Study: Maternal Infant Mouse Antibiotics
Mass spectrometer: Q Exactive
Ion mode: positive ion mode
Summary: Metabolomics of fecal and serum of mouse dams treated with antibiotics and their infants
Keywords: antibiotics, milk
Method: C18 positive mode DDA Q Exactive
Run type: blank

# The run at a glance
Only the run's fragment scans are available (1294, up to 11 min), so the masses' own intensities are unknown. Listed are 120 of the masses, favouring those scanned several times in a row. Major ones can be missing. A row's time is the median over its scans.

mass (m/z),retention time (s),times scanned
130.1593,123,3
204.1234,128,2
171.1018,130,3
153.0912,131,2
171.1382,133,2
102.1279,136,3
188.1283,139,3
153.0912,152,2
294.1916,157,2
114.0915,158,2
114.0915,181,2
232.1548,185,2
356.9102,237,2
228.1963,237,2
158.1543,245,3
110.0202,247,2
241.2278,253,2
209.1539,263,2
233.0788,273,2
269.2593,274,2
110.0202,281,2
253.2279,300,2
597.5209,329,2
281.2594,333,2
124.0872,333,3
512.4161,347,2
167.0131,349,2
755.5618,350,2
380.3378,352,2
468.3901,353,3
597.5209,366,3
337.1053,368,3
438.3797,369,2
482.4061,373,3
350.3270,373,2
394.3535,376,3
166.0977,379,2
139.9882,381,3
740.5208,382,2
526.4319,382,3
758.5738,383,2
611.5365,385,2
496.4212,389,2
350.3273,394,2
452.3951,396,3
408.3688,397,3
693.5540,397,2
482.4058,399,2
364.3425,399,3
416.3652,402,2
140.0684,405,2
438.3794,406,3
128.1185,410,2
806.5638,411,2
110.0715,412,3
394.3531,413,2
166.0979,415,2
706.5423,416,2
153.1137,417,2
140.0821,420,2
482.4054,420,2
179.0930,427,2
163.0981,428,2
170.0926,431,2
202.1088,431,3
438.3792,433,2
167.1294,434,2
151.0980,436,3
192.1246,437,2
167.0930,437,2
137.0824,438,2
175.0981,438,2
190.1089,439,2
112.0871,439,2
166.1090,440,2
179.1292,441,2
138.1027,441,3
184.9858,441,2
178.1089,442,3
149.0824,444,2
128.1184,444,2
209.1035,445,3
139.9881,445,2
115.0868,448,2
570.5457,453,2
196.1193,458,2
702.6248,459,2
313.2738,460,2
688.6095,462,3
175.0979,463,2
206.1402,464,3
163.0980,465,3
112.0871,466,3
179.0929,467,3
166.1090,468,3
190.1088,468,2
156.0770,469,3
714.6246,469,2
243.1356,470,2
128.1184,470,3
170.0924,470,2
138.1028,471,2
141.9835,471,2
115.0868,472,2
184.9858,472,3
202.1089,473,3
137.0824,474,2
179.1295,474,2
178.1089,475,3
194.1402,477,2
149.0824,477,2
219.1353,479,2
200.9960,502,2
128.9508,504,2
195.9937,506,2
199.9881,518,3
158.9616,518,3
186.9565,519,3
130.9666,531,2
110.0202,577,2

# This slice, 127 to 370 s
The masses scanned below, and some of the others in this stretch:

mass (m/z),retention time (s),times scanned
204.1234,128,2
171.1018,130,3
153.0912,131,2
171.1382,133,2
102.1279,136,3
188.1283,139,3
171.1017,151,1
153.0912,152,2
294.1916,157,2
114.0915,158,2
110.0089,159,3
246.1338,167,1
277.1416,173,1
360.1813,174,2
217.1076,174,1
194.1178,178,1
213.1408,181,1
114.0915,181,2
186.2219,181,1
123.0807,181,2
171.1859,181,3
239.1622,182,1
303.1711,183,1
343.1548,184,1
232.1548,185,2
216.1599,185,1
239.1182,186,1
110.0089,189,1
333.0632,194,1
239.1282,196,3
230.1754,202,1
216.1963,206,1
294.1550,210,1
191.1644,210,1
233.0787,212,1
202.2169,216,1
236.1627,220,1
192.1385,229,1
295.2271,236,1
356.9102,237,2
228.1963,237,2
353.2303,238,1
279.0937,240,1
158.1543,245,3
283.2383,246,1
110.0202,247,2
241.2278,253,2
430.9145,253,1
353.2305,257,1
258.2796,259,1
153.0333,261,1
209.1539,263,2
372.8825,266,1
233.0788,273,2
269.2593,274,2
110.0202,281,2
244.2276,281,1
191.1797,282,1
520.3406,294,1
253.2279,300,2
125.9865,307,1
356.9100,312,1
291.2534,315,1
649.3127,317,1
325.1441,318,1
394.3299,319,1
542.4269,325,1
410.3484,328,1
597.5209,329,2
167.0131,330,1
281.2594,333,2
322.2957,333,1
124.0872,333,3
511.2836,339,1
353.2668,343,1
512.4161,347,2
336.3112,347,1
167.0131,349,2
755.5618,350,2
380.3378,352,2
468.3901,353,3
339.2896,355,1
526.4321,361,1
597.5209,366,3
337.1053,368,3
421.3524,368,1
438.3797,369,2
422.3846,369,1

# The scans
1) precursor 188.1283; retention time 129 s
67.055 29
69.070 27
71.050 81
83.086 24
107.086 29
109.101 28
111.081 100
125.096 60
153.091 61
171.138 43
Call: Mass differences fit H2O + NH3 to 153.091. C9H18NO3+; most likely C9H14O3 as [M+NH4]+. No structure assigned. Confidence 0.90.

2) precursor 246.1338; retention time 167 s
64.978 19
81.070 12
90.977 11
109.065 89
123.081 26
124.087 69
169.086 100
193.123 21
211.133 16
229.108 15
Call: C11H20NO5+; most likely C11H16O5 as [M+NH4]+. No structure assigned. Confidence 0.96.

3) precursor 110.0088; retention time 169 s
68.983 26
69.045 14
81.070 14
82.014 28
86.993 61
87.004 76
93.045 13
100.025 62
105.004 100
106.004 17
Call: Reads as magnesium adduct ion (MgC3H4NO2+). Confidence 0.96.

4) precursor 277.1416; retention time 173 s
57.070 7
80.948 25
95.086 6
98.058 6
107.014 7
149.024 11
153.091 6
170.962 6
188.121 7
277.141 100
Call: The ion is C14H22NaO4+. Another ion of the same compound would help confirm this.

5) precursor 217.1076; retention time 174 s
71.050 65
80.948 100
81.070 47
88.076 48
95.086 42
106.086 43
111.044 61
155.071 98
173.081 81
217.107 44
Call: Mass differences fit C6H10O4 to 71.050. Low-mass fragments fit 106.086 C4H12NO2+, 95.086 C7H11+, 88.076 C4H10NO+, 81.070 C6H9+.

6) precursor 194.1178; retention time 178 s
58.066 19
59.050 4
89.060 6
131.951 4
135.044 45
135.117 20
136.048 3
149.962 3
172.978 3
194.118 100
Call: Mass differences fit C3H9N to 135.044. Ion formula probably C11H16NO2+. Confidence 0.66.
Candidates for C11H16NO2 [M]+, with the chance of each:
(3-carboxyphenyl)methyl-trimethylazanium, C[N+](C)(C)Cc1cccc(C(=O)O)c1: 0.36
(4-carboxyphenyl)methyl-trimethylazanium, C[N+](C)(C)Cc1ccc(C(=O)O)cc1: 0.05
other: 0.59

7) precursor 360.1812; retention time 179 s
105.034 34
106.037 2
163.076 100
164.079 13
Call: Fragment formulas: 163.076 C10H11O2+, 105.034 C7H5O+. [M+NH4]+ of C20H22O5; best candidate, uncertain: Di(propylene glycol) dibenzoate, CC(COCC(C)OC(=O)c1ccccc1)OC(=O)c1ccccc1. Confidence 0.63. Class: Benzene and substituted derivatives.
Candidates for C20H22O5 [M+NH4]+, with the chance of each:
Di(propylene glycol) dibenzoate, CC(COCC(C)OC(=O)c1ccccc1)OC(=O)c1ccccc1: 0.63
2-(2-benzoyloxypropoxy)propyl benzoate, CC(COC(=O)c1ccccc1)OCC(C)OC(=O)c1ccccc1: 0.14
2-(1-benzoyloxypropan-2-yloxy)propyl benzoate, CC(COC(=O)c1ccccc1)OC(C)COC(=O)c1ccccc1: 0.06
3-(3-benzoyloxypropoxy)propyl benzoate, O=C(OCCCOCCCOC(=O)c1ccccc1)c1ccccc1: 0.04
other: 0.13

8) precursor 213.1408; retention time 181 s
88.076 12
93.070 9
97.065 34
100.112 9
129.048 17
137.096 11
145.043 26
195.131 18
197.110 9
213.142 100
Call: Mass differences fit H2O to 195.131. Low-mass fragments fit 100.112 C6H14N+, 93.070 C7H9+.

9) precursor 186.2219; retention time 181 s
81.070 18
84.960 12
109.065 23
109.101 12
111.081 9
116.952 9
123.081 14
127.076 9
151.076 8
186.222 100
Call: Ion formula probably C12H28N+.

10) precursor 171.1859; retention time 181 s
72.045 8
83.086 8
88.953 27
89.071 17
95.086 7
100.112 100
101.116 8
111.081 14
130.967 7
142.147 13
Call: Peaks explained: 100.112 C6H14N+, 83.086 C6H11+. C10H23N2+; most likely C10H22N2 as [M+H]+. No structure assigned. Confidence 0.81.

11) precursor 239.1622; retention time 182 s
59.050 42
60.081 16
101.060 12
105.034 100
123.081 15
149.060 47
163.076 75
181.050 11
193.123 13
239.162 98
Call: Ion formula probably C12H24NaO3+. The call may need more than this one scan.

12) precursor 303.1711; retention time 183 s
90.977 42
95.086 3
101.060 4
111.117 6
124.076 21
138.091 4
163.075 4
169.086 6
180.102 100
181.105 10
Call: Ion formula probably C17H23N2O3+. Confidence 0.53.

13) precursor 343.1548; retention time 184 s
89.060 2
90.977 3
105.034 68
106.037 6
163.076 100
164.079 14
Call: C20H23O5+; most likely C20H22O5 as [M+H]+. No structure assigned. A better scan would help confirm this. Confidence 0.81.

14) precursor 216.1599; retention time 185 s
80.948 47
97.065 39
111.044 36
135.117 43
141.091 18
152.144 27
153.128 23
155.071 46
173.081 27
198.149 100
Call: Mass differences fit H2O to 198.149, CH2O2 + H2O to 152.144. The ion is C11H22NO3+. A better scan would help confirm this. Confidence 0.96.

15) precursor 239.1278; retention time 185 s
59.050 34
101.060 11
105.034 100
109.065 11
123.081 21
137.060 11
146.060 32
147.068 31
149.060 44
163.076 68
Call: Low-mass fragments fit 59.050 C3H7O+. Ranked ion formulas (unconfirmed): C13H19O4+ 0.20.

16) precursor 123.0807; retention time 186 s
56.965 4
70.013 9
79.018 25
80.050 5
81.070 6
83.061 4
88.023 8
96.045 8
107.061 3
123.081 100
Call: Mass differences fit C2H2O to 81.070. C8H11O+; most likely C8H10O as [M+H]+. No structure assigned.

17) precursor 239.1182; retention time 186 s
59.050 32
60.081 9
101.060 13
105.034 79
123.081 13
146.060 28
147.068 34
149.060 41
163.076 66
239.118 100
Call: Ion formula probably C15H15N2O+. The call may need more than this one scan. Confidence 0.83.

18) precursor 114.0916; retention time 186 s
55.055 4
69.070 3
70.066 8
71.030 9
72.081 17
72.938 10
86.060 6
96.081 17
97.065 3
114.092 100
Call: Mass differences fit NH3 to 97.065, H2O to 96.081, C2H4 to 86.060, C2H2O to 72.081. Assigned product ions: 97.065 C6H9O+, 96.081 C6H10N+, 86.060 C4H8NO+, 72.081 C4H10N+, 70.066 C4H8N+, 55.055 C4H7+. C6H12NO+; most likely C6H11NO as [M+H]+. No structure assigned. Confidence 0.84.
Candidates for C6H11NO [M+H]+, with the chance of each:
3-iminohexan-2-one, CCCC(=N)C(C)=O: 0.08
2-Acetylpyrrolidine, CC(=O)C1CCCN1: 0.05
5-iminohexan-2-one, CC(=N)CCC(C)=O: 0.03
other: 0.84

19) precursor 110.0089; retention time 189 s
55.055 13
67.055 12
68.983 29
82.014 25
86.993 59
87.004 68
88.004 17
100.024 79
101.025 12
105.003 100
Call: Reads as magnesium adduct ion (MgC3H4NO2+). Confidence 0.96.

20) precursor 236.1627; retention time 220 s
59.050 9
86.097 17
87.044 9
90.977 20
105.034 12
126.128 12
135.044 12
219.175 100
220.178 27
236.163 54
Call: Low-mass fragments fit 126.128 C8H16N+, 87.044 C4H7O2+, 86.097 C5H12N+, 59.050 C3H7O+. Possible markers: 86.097 (leucine or isoleucine immonium).

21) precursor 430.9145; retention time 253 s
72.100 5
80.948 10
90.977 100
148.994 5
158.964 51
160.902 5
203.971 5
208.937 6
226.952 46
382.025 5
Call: Reads as salt cluster ion. Confidence 0.80.

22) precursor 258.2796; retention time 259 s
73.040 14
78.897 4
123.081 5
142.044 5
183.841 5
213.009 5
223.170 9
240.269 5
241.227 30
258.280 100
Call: Mass differences fit H2O to 240.269. Ion formula probably C16H36NO+.

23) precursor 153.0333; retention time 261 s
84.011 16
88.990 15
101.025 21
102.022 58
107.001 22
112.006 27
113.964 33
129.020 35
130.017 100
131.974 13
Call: No confident match or formula.

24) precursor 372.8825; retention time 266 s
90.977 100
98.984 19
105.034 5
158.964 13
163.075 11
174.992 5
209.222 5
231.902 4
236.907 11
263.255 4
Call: Reads as inorganic or metal-containing ion. Confidence 0.80.

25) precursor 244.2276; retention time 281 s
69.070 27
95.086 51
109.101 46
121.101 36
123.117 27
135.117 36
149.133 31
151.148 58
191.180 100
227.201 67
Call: The ion is C14H30NO2+. Confidence 1.00.

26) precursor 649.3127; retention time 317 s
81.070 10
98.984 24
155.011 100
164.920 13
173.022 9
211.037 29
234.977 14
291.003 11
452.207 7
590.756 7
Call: Ion formula probably C27H55O13P2+. Confidence 0.61.

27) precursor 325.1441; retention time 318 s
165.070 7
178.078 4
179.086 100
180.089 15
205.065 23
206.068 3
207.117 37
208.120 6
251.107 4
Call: C20H21O4+; most likely C20H20O4 as [M+H]+. No structure assigned. Confidence 0.97.

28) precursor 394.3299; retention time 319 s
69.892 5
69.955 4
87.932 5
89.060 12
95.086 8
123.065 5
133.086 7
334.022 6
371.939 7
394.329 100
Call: The ion is C22H45NNaO3+. Another ion of the same compound would help confirm this. Confidence 0.92.

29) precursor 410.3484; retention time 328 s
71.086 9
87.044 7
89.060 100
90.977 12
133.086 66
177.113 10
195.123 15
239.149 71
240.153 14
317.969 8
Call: C21H48NO6+; most likely C21H44O6 as [M+NH4]+. No structure assigned. Confidence 0.97.
Candidates for C21H44O6 [M+NH4]+, with the chance of each:
2-[2-[2-[2-(2-undecoxyethoxy)ethoxy]ethoxy]ethoxy]ethanol, CCCCCCCCCCCOCCOCCOCCOCCOCCO: 0.43
CCCCCCCCCC(C)OCCOCCOCCOCCOCCO: 0.19
CCCCCCCCC(CC)OCCOCCOCCOCCOCCO: 0.06
other: 0.32

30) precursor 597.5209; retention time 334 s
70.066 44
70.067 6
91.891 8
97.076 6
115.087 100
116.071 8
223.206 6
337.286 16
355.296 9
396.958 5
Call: Fragments: 337.286 C20H37N2O2+, 115.087 C5H11N2O+, 70.066 C4H8N+. C35H69N2O5+; most likely C35H68N2O5 as [M+H]+. No structure assigned. Confidence 0.94. Class: Carboxylic acids and derivatives.
Candidates for C35H68N2O5 [M+H]+, with the chance of each:
CCCCCCCCCCCCC(CC(=O)NC(CCCN)C(=O)O)OC(=O)CCCCCCCCCCCC(C)C (in silico): 0.10
CC(C)CCCCCCCCCCCC(=O)OC(CCCCCCCCCC(C)C)CC(=O)NC(CCCN)C(=O)O (in silico): 0.05
CCCCCCCCCCCCCCC(=O)OC(CCCCCCC)CCCCCCC(=O)NC(CCCN)C(=O)O: 0.03
5-amino-2-(9-undecanoyloxynonadecanoylamino)pentanoic acid, CCCCCCCCCCC(=O)OC(CCCCCCCCCC)CCCCCCCC(=O)NC(CCCN)C(=O)O: 0.03
other: 0.79

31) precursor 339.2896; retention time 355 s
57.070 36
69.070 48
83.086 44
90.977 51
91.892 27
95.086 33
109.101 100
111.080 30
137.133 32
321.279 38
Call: Peaks explained: 109.101 C8H13+, 69.070 C5H9+. The ion is C21H39O3+. May be an in-source fragment. Confidence 0.99.

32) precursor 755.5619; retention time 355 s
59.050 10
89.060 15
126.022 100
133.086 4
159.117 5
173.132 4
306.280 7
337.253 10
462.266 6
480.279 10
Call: Low-mass fragments fit 159.117 C12H15+, 89.060 C4H9O2+, 59.050 C3H7O+. Possible markers: 89.060 (polyethylene glycol unit).

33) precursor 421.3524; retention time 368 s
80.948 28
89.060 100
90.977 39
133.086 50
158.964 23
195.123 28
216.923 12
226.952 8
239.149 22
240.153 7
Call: C23H49O6+; most likely C23H48O6 as [M+H]+. No structure assigned. Confidence 0.95. Class: Organooxygen compounds.
Candidates for C23H48O6 [M+H]+, with the chance of each:
2-[2-[2-[2-(2-tridecoxyethoxy)ethoxy]ethoxy]ethoxy]ethanol, CCCCCCCCCCCCCOCCOCCOCCOCCOCCO: 0.30
other: 0.70

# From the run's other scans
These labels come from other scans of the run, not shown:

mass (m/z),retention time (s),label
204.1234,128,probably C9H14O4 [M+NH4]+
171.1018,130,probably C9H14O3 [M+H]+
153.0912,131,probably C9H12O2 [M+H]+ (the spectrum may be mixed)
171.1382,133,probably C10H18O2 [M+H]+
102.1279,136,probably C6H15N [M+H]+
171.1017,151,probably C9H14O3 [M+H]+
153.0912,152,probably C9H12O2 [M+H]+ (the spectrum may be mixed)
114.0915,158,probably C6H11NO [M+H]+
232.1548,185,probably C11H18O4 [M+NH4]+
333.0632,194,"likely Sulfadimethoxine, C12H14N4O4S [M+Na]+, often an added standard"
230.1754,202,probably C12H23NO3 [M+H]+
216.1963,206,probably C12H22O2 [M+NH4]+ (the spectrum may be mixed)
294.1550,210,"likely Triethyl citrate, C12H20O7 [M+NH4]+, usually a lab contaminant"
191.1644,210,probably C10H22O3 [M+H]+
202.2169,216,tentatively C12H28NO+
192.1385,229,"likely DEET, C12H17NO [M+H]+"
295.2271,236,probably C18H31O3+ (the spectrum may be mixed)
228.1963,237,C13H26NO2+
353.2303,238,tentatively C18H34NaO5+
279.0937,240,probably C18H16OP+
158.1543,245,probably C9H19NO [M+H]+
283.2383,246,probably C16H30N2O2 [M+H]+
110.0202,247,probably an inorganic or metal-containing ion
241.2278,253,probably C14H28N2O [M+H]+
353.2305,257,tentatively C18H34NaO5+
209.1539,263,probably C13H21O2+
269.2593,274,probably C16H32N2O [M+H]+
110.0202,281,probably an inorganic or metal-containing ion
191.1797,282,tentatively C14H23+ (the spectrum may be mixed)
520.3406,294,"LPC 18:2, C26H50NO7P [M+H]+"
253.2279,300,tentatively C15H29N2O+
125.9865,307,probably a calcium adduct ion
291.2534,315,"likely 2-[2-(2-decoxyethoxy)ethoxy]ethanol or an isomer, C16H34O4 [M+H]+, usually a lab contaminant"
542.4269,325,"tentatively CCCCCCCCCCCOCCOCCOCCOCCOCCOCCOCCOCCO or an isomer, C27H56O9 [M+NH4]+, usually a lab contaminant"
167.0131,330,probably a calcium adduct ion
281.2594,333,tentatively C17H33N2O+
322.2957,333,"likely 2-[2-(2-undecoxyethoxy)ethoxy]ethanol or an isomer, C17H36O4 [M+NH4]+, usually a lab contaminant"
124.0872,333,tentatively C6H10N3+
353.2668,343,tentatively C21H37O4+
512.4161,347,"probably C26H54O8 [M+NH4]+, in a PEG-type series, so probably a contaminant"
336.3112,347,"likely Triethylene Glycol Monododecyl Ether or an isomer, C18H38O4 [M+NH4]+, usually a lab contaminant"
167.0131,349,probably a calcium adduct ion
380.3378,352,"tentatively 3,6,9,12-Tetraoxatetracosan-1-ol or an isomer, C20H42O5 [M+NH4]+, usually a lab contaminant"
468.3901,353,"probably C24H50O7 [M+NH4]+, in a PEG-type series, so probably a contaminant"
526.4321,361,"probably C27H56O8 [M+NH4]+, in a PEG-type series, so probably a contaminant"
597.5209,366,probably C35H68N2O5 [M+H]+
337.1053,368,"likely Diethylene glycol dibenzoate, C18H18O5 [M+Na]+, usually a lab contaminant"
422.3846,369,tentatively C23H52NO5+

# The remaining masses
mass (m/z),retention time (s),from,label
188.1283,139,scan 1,probably C9H14O3 [M+NH4]+
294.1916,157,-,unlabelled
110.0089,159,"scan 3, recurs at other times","probably a magnesium adduct ion (perhaps background, or a peak's tail)"
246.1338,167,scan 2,probably C11H16O5 [M+NH4]+
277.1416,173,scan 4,probably C14H22NaO4+
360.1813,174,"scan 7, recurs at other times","tentatively Di(propylene glycol) dibenzoate, C20H22O5 [M+NH4]+, usually a lab contaminant (perhaps background, or a peak's tail)"
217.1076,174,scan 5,unlabelled
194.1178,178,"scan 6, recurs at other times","tentatively C11H16NO2+ (perhaps background, or a peak's tail)"
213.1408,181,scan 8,unlabelled
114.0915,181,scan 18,probably C6H11NO [M+H]+
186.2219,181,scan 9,tentatively C12H28N+
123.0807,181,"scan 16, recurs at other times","probably C8H10O [M+H]+ (perhaps background, or a peak's tail)"
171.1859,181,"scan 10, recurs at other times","probably C10H22N2 [M+H]+ (perhaps background, or a peak's tail)"
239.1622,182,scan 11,tentatively C12H24NaO3+
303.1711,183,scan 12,tentatively C17H23N2O3+
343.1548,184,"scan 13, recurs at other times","probably C20H22O5 [M+H]+ (perhaps background, or a peak's tail)"
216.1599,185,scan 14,probably C11H22NO3+
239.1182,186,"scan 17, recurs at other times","tentatively C15H15N2O+ (perhaps background, or a peak's tail)"
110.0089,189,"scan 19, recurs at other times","probably a magnesium adduct ion (perhaps background, or a peak's tail)"
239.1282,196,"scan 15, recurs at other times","unlabelled (perhaps background, or a peak's tail)"
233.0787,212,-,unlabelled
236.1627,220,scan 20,unlabelled
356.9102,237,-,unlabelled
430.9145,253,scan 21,probably a salt cluster ion
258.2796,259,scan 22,tentatively C16H36NO+
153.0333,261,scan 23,unlabelled
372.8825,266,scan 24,probably an inorganic or metal-containing ion
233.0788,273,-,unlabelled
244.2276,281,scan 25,C14H30NO2+
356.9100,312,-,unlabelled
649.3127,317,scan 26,tentatively C27H55O13P2+
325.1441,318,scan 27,probably C20H20O4 [M+H]+
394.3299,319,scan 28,probably C22H45NNaO3+
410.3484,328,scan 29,probably C21H44O6 [M+NH4]+
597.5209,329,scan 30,probably C35H68N2O5 [M+H]+
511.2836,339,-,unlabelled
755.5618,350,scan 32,unlabelled
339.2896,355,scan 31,C21H39O3+
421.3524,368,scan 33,probably C23H48O6 [M+H]+
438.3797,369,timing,probably [M+NH4]+ of the molecule that gives 421.3524 (C23H48O6)

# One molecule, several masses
- At 368 s, 2 masses probably come from one molecule, C23H48O6: 421.3524 [M+H]+ and 438.3797 [M+NH4]+.